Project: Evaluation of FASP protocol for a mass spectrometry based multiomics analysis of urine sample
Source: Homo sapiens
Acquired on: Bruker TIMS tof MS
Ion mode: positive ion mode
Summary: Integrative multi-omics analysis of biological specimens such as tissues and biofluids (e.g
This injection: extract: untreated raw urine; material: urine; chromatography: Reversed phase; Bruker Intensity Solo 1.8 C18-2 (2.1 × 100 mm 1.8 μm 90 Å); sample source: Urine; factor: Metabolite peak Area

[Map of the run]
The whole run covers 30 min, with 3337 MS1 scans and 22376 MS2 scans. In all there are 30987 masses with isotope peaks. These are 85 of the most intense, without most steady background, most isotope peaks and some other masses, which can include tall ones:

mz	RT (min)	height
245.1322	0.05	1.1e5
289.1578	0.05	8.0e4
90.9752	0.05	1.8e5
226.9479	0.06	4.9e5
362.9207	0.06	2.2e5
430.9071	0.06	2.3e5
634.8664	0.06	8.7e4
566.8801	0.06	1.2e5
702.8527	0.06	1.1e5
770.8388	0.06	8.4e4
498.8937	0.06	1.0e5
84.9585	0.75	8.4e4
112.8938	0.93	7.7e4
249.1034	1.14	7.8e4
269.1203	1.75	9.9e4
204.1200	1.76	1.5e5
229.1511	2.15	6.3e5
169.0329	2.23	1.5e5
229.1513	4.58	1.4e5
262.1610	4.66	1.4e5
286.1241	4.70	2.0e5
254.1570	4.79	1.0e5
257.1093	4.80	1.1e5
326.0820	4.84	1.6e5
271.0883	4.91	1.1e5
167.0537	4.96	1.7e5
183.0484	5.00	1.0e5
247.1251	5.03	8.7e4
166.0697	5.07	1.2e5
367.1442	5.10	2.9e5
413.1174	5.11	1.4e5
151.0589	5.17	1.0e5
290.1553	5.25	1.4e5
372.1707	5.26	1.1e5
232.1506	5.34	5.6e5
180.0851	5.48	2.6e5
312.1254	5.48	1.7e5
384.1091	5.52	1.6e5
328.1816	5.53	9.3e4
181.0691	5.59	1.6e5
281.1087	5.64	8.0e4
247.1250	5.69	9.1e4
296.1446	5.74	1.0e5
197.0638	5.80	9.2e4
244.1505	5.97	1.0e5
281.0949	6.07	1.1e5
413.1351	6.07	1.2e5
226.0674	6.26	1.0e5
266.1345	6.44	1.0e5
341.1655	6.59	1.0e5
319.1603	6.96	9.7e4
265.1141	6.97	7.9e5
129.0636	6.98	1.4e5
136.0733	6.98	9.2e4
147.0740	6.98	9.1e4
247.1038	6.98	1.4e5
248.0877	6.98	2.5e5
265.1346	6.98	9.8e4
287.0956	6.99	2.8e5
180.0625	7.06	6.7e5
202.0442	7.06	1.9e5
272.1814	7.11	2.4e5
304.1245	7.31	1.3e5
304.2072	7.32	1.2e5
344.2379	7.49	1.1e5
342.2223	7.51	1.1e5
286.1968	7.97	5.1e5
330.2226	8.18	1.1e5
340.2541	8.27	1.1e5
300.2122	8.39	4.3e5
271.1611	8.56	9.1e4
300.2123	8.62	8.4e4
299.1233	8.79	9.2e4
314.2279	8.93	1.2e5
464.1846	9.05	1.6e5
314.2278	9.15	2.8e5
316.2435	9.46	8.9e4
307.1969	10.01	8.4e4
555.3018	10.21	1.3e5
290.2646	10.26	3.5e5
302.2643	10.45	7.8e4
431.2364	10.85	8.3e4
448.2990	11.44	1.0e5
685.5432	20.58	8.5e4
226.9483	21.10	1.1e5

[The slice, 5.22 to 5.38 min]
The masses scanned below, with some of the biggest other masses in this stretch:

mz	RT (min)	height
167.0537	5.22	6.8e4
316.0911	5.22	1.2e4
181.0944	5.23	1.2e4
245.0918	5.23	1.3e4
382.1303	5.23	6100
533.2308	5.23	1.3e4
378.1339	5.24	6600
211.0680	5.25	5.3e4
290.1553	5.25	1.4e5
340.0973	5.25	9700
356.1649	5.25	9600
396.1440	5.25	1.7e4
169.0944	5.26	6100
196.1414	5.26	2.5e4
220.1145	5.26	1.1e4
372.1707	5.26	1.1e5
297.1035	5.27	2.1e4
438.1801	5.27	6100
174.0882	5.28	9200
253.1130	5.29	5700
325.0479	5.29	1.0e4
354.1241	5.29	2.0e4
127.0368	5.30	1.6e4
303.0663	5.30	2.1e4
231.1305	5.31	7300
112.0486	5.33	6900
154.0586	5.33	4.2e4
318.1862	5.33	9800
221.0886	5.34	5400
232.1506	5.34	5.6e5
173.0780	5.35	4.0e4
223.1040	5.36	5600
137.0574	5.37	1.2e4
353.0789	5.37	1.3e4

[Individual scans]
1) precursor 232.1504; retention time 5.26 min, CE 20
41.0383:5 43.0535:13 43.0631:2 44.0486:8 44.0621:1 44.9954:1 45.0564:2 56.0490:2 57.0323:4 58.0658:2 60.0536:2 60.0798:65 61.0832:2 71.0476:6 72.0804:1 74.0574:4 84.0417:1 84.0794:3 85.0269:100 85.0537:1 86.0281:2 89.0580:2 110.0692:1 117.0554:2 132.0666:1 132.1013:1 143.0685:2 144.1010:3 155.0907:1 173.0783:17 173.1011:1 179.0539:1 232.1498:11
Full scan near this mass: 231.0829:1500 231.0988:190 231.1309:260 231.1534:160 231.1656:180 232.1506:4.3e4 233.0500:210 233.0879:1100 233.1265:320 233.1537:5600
Ion formula C11H22NO4+; adduct and structure open.
Peak formulas, by exact mass:
- 173.0783: C8H13O4+ (C3H9N lost)
- 85.0269: C4H5O2+
- 71.0476: C4H7O+
- 60.0798: C3H10N+
- 44.0486: C2H6N+
- 43.0535: C3H7+
- 41.0383: C3H5+

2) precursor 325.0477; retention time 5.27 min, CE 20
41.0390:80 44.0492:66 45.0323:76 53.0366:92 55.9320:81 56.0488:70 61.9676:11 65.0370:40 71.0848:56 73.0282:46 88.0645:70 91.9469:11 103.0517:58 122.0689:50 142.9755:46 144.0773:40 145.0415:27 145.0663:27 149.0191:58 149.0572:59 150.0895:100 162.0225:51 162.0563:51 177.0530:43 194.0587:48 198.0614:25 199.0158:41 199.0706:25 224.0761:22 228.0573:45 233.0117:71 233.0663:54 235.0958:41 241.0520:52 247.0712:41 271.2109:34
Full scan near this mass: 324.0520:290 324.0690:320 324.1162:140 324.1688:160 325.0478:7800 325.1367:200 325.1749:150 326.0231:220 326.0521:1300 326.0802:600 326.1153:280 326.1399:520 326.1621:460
Tentative composition C12H14NaO9+. Another ion of the same compound would help confirm this.

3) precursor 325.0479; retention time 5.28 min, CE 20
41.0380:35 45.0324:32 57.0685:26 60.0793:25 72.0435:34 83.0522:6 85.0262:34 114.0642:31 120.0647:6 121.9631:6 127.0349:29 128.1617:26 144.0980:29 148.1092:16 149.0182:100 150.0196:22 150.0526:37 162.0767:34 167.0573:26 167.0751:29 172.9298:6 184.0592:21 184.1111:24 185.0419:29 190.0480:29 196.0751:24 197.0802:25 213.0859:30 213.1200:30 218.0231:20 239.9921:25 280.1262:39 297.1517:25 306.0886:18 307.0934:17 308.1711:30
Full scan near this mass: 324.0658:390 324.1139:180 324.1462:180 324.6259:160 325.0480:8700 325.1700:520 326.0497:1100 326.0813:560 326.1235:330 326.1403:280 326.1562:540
Ion formula C12H14NaO9+; adduct and structure open. Another ion of the same compound would help confirm this. Some main peaks are unassigned, so the spectrum may be mixed.

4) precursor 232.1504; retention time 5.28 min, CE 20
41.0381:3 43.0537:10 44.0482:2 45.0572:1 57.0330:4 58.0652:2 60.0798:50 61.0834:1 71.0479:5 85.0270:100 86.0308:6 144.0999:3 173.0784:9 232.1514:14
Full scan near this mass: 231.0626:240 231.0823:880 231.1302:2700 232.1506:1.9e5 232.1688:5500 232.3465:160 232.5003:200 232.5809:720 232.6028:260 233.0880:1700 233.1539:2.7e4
Tentative composition C11H22NO4+. A better scan would help confirm this.
Peak formulas, by exact mass:
- 232.1514: C11H22NO4+ (precursor)
- 173.0784: C8H13O4+ (C3H9N lost)
- 85.0270: C4H5O2+
- 71.0479: C4H7O+
- 60.0798: C3H10N+
- 43.0537: C3H7+

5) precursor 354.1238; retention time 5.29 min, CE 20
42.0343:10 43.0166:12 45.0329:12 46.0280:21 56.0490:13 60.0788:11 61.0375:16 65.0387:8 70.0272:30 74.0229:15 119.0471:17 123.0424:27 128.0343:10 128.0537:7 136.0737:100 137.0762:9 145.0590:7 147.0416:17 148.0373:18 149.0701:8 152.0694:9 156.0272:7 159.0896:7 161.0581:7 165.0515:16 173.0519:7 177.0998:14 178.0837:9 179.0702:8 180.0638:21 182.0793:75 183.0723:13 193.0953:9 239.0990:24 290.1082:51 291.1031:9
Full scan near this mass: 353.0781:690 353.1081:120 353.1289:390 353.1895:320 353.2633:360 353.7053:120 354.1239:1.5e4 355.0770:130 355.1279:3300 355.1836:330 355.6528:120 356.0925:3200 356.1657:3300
Ion C15H20N3O7+, likely [M+H]+ of C15H19N3O7; structure open. A better scan would help confirm this.
Ranked candidates for C15H19N3O7 [M+H]+:
- Asp-Gly-Tyr, NC(CC(=O)O)C(=O)NCC(=O)NC(Cc1ccc(O)cc1)C(=O)O 0.42
- Gly-Asp-Tyr, NCC(=O)NC(CC(=O)O)C(=O)NC(Cc1ccc(O)cc1)C(=O)O 0.03
- something else 0.55
Peak formulas, by exact mass:
- 193.0953: C10H13N2O2+
- 182.0793: C9H12NO3+
- 180.0638: C9H10NO3+
- 179.0702: C10H11O3+
- 178.0837: C10H12NO2+
- 177.0998: C10H13N2O+
- 165.0515: C4H9N2O5+
- 161.0581: C10H9O2+
- 159.0896: C10H11N2+
- 156.0272: C6H6NO4+
- 152.0694: C8H10NO2+
- 149.0701: C8H9N2O+
- 148.0373: C8H6NO2+
- 145.0590: C5H9N2O3+
- 136.0737: C8H10NO+
- 128.0343: C5H6NO3+
- 123.0424: C7H7O2+
- 74.0229: C2H4NO2+
- 70.0272: C3H4NO+
- 65.0387: C5H5+
- 60.0788: C3H10N+
- 56.0490: C3H6N+
- 46.0280: CH4NO+
- 45.0329: C2H5O+
- 43.0166: C2H3O+
- 42.0343: C2H4N+

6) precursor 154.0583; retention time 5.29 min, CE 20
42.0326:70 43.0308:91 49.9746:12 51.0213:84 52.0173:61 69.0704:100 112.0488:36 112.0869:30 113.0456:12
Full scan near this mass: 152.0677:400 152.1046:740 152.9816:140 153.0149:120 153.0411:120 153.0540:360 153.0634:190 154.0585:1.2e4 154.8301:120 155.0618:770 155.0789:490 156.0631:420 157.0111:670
Ion C6H8N3O2+, likely [M+H]+ of C6H7N3O2; structure open. A better scan would help confirm this.
Peak formulas, by exact mass:
- 112.0488: C4H6N3O+ (C2H2O lost)
- 52.0173: C3H2N+
- 51.0213: C4H3+
- 42.0326: C2H4N+

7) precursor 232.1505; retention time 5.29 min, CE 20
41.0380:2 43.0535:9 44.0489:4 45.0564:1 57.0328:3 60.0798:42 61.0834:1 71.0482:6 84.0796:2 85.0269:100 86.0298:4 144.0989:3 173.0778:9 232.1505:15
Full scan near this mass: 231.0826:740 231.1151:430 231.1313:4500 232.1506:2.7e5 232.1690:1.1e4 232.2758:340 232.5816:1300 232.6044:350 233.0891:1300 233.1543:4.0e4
Ion formula C11H22NO4+; adduct and structure open. Likely class: Fatty Acyls. A better scan would help confirm this.
Peak formulas, by exact mass:
- 232.1505: C11H22NO4+ (precursor)
- 85.0269: C4H5O2+
- 71.0482: C4H7O+
- 60.0798: C3H10N+
- 43.0535: C3H7+

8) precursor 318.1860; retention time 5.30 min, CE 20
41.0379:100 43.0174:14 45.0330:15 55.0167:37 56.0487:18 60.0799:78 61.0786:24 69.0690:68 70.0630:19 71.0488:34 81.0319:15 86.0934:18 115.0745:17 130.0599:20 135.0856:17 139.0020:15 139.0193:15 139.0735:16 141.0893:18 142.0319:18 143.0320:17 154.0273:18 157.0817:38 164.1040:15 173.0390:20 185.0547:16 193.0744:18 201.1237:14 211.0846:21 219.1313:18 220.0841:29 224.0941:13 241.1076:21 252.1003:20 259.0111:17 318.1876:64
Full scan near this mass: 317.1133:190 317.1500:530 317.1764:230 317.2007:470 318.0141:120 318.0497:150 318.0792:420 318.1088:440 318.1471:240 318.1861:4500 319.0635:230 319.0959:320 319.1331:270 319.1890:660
Ion formula C15H28NO6+; adduct and structure open. Likely class: Fatty Acyls. A better scan would help confirm this.
Peak formulas, by exact mass:
- 318.1876: C15H28NO6+ (precursor)
- 241.1076: C12H17O5+
- 143.0320: C6H7O4+
- 141.0893: C8H13O2+
- 139.0735: C8H11O2+
- 115.0745: C6H11O2+
- 81.0319: C5H5O+
- 71.0488: C4H7O+
- 70.0630: C4H8N+
- 69.0690: C5H9+
- 60.0799: C3H10N+
- 56.0487: C3H6N+
- 55.0167: C3H3O+
- 45.0330: C2H5O+
- 43.0174: C2H3O+
- 41.0379: C3H5+

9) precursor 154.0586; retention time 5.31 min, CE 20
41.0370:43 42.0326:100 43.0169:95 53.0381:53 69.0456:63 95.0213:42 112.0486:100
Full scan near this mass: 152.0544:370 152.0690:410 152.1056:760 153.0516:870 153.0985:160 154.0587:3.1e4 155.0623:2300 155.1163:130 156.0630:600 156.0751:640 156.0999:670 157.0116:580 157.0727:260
Tentative composition C6H8N3O2+. A better scan would help confirm this.
Peak formulas, by exact mass:
- 112.0486: C4H6N3O+ (C2H2O lost)
- 69.0456: C3H5N2+ (C3H3NO2 lost)
- 53.0381: C4H5+
- 43.0169: C2H3O+
- 42.0326: C2H4N+
- 41.0370: C3H5+

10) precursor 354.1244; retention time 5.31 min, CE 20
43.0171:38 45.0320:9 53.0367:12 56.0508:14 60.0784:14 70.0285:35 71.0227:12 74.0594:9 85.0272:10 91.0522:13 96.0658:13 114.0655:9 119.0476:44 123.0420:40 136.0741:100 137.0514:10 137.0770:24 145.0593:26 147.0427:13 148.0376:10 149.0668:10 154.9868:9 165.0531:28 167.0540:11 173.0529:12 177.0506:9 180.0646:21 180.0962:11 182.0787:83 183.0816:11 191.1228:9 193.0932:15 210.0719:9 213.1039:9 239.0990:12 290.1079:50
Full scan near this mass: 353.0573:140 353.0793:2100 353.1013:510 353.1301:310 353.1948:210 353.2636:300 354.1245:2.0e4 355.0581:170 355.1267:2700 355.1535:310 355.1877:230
Ion C15H20N3O7+, likely [M+H]+ of C15H19N3O7; structure open. A better scan would help confirm this.
Ranked candidates for C15H19N3O7 [M+H]+:
- Asp-Gly-Tyr, NC(CC(=O)O)C(=O)NCC(=O)NC(Cc1ccc(O)cc1)C(=O)O 0.47
- Gly-Asp-Tyr, NCC(=O)NC(CC(=O)O)C(=O)NC(Cc1ccc(O)cc1)C(=O)O 0.03
- something else 0.50
Peak formulas, by exact mass:
- 210.0719: C5H12N3O6+
- 182.0787: C9H12NO3+
- 180.0962: C5H14N3O4+
- 180.0646: C9H10NO3+
- 177.0506: C5H9N2O5+
- 173.0529: C6H9N2O4+
- 167.0540: C5H11O6+
- 165.0531: C9H9O3+
- 148.0376: C8H6NO2+
- 147.0427: C9H7O2+
- 145.0593: C5H9N2O3+
- 136.0741: C8H10NO+
- 119.0476: C8H7O+
- 114.0655: C4H8N3O+
- 91.0522: C7H7+
- 85.0272: C4H5O2+
- 74.0594: C3H8NO+
- 71.0227: C2H3N2O+
- 70.0285: C3H4NO+
- 56.0508: C3H6N+
- 53.0367: C4H5+
- 43.0171: C2H3O+

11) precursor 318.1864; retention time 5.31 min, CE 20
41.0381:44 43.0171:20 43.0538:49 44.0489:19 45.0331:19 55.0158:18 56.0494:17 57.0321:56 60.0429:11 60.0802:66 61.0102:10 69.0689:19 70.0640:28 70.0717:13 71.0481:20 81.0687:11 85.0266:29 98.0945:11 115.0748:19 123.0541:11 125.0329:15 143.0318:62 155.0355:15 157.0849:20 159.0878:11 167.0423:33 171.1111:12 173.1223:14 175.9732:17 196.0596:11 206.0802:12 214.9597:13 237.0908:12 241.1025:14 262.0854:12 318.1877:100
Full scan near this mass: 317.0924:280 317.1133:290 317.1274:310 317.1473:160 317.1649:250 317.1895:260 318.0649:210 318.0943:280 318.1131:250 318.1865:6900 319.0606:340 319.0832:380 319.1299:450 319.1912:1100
Ion formula C15H28NO6+; adduct and structure open. Likely class: Fatty Acyls. A better scan would help confirm this.
Peak formulas, by exact mass:
- 318.1877: C15H28NO6+ (precursor)
- 157.0849: C8H13O3+
- 143.0318: C6H7O4+
- 115.0748: C6H11O2+
- 98.0945: C6H12N+
- 85.0266: C4H5O2+
- 81.0687: C6H9+
- 71.0481: C4H7O+
- 70.0640: C4H8N+
- 69.0689: C5H9+
- 60.0802: C3H10N+
- 60.0429: C2H6NO+
- 57.0321: C3H5O+
- 56.0494: C3H6N+
- 55.0158: C3H3O+
- 45.0331: C2H5O+
- 44.0489: C2H6N+
- 43.0538: C3H7+
- 43.0171: C2H3O+
- 41.0381: C3H5+

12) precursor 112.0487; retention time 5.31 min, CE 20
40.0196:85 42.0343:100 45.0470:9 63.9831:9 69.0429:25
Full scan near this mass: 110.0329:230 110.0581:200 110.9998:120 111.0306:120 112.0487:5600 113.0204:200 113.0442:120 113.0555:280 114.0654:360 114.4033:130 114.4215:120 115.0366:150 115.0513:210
Elutes with scan 6, which has this ion among its fragments, so it may be a piece broken off in the ion source. Without that clue: Ion C4H6N3O+, likely [M+H]+ of C4H5N3O; structure open. A better scan would help confirm this.
Ranked candidates for C4H5N3O [M+H]+:
- Cytosine, N=c1ccnc(O)[nH]1 0.38
- 1,3-dihydro-1,3,5-triazepin-2-one, O=C1NC=CN=CN1 0.05
- 4-methanimidoyl-1,3-dihydroimidazol-2-one, N=Cc1c[nH]c(=O)[nH]1 0.04
- something else 0.53
Peak formulas, by exact mass:
- 69.0429: C3H5N2+ (HNCO lost)
- 42.0343: C2H4N+ (C2H2N2O lost)
- 40.0196: C2H2N+ (C2H4N2O lost)

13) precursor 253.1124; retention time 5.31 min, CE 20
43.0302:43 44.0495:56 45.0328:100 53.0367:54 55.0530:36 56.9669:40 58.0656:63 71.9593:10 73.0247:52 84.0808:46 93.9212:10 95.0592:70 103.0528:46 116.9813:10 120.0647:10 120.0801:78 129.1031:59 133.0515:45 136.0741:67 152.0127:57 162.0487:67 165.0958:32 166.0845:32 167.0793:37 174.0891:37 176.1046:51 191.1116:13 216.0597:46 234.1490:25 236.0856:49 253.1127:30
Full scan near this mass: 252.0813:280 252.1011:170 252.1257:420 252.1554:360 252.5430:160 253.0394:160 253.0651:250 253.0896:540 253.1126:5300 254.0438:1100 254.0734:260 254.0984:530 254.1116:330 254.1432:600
Precursor loses NH3 to 236.0856, C3H9NO2 to 162.0487. By mass alone: 120.0647 C4H10NO3+, 84.0808 C5H10N+, 58.0656 C3H8N+, 55.0530 C4H7+, 45.0328 C2H5O+, 44.0495 C2H6N+.

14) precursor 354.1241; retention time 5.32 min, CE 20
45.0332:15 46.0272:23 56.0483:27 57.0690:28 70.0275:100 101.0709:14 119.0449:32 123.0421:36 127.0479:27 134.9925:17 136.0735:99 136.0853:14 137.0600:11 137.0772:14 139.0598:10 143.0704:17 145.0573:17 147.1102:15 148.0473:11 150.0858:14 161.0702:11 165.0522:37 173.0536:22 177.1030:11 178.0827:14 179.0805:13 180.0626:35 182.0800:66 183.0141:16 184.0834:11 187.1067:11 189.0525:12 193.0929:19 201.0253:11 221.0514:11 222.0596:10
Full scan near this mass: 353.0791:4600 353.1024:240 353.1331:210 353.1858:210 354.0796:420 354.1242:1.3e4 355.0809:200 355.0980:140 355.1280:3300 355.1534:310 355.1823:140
Ion C15H20N3O7+, likely [M+H]+ of C15H19N3O7; structure open. A better scan would help confirm this.
Ranked candidates for C15H19N3O7 [M+H]+:
- Asp-Gly-Tyr, NC(CC(=O)O)C(=O)NCC(=O)NC(Cc1ccc(O)cc1)C(=O)O 0.42
- Gly-Asp-Tyr, NCC(=O)NC(CC(=O)O)C(=O)NC(Cc1ccc(O)cc1)C(=O)O 0.03
- something else 0.55
Peak formulas, by exact mass:
- 222.0596: C7H12NO7+
- 189.0525: C11H9O3+
- 187.1067: C8H15N2O3+
- 182.0800: C9H12NO3+
- 179.0805: C9H11N2O2+
- 177.1030: C10H13N2O+
- 173.0536: C6H9N2O4+
- 161.0702: C9H9N2O+
- 150.0858: C4H12N3O3+
- 147.1102: C6H15N2O2+
- 143.0704: C7H11O3+
- 139.0598: C4H11O5+
- 137.0600: C8H9O2+
- 136.0853: C7H10N3+
- 136.0735: C8H10NO+
- 134.9925: C3H3O6+
- 127.0479: C5H7N2O2+
- 119.0449: C3H7N2O3+
- 101.0709: C4H9N2O+
- 70.0275: C3H4NO+
- 57.0690: C4H9+
- 56.0483: C3H6N+
- 46.0272: CH4NO+
- 45.0332: C2H5O+

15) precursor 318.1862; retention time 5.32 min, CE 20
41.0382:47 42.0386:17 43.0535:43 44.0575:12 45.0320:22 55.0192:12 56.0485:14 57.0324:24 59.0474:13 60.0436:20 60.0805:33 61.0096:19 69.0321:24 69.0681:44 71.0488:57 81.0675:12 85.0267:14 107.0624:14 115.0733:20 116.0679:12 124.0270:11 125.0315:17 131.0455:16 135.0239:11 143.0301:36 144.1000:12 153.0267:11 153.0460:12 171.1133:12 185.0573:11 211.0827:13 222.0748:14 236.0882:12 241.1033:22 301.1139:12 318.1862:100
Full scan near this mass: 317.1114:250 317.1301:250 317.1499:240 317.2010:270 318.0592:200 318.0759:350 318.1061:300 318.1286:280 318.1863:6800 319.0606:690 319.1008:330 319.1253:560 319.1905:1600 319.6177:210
Tentative composition C15H28NO6+. A better scan would help confirm this.
Peak formulas, by exact mass:
- 318.1862: C15H28NO6+ (precursor)
- 241.1033: C12H17O5+
- 144.1000: C7H14NO2+
- 115.0733: C6H11O2+
- 85.0267: C4H5O2+
- 71.0488: C4H7O+
- 69.0681: C5H9+
- 69.0321: C4H5O+
- 60.0805: C3H10N+
- 60.0436: C2H6NO+
- 59.0474: C3H7O+
- 57.0324: C3H5O+
- 56.0485: C3H6N+
- 55.0192: C3H3O+
- 45.0320: C2H5O+
- 43.0535: C3H7+
- 41.0382: C3H5+

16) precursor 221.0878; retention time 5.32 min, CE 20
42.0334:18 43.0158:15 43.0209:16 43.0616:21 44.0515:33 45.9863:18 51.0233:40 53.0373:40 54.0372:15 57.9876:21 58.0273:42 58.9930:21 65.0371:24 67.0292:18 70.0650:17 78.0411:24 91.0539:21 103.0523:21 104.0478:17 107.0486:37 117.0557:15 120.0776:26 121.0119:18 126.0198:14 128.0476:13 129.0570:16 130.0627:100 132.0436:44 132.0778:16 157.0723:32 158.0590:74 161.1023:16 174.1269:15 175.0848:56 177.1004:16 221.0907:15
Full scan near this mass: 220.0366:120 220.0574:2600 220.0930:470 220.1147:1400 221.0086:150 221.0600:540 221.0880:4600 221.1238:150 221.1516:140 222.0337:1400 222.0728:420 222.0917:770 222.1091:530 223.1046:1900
Precursor loses CH2O2 + H2O to 157.0723. By mass alone: 70.0650 C4H8N+, 67.0292 C3H3N2+, 58.0273 C2H4NO+, 51.0233 C4H3+, 43.0158 C2H3O+, 42.0334 C2H4N+.

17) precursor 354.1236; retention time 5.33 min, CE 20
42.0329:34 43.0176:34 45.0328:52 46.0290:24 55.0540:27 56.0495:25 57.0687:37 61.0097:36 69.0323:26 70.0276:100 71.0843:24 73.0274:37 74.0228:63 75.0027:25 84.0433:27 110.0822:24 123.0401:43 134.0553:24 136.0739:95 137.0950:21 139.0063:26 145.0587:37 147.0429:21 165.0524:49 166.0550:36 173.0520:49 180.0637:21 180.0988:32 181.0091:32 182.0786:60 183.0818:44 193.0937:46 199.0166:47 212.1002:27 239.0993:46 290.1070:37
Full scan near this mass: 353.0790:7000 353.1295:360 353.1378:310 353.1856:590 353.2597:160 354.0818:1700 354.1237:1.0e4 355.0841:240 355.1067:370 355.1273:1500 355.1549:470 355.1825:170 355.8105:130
Ion C15H20N3O7+, likely [M+H]+ of C15H19N3O7; structure open. A better scan would help confirm this.
Ranked candidates for C15H19N3O7 [M+H]+:
- Asp-Gly-Tyr, NC(CC(=O)O)C(=O)NCC(=O)NC(Cc1ccc(O)cc1)C(=O)O 0.47
- Gly-Asp-Tyr, NCC(=O)NC(CC(=O)O)C(=O)NC(Cc1ccc(O)cc1)C(=O)O 0.03
- something else 0.50
Peak formulas, by exact mass:
- 212.1002: C9H14N3O3+
- 182.0786: C9H12NO3+
- 181.0091: C3H5N2O7+
- 180.0637: C9H10NO3+
- 147.0429: C9H7O2+
- 145.0587: C5H9N2O3+
- 137.0950: C9H13O+
- 136.0739: C8H10NO+
- 134.0553: C3H8N3O3+
- 123.0401: C2H7N2O4+
- 84.0433: C4H6NO+
- 74.0228: C2H4NO2+
- 73.0274: C3H5O2+
- 71.0843: C5H11+
- 70.0276: C3H4NO+
- 69.0323: C4H5O+
- 57.0687: C4H9+
- 56.0495: C3H6N+
- 55.0540: C4H7+
- 46.0290: CH4NO+
- 45.0328: C2H5O+
- 43.0176: C2H3O+
- 42.0329: C2H4N+

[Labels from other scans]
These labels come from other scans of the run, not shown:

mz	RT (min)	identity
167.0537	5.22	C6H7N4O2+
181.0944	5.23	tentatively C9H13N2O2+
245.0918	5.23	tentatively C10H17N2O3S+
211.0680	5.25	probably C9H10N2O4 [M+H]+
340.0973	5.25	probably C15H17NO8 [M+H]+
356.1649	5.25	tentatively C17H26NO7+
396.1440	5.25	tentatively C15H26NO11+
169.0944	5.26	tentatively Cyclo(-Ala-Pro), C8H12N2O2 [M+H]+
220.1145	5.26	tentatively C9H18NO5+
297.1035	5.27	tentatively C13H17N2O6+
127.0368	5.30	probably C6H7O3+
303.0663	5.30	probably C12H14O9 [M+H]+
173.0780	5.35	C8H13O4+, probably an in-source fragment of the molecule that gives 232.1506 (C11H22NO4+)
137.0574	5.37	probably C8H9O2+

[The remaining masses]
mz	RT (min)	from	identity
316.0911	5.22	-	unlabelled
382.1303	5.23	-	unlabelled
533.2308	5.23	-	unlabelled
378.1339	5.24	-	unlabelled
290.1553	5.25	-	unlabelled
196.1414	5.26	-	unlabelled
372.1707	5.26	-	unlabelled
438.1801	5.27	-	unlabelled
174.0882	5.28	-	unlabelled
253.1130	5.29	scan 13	unlabelled
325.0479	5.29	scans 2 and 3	tentatively C12H14NaO9+
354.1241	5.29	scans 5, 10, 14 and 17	probably C15H19N3O7 [M+H]+
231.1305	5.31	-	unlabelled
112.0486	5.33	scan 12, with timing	C4H6N3O+, probably an in-source fragment of the molecule that gives 154.0586 (C6H7N3O2)
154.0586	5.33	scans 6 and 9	probably C6H7N3O2 [M+H]+
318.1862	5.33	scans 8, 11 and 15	probably C15H28NO6+
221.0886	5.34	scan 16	unlabelled
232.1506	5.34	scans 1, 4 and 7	C11H22NO4+
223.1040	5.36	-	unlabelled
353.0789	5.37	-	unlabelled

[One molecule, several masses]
- At 5.33 min, 2 masses probably come from one molecule, C6H7N3O2: 154.0586 [M+H]+ and 112.0486 fragment.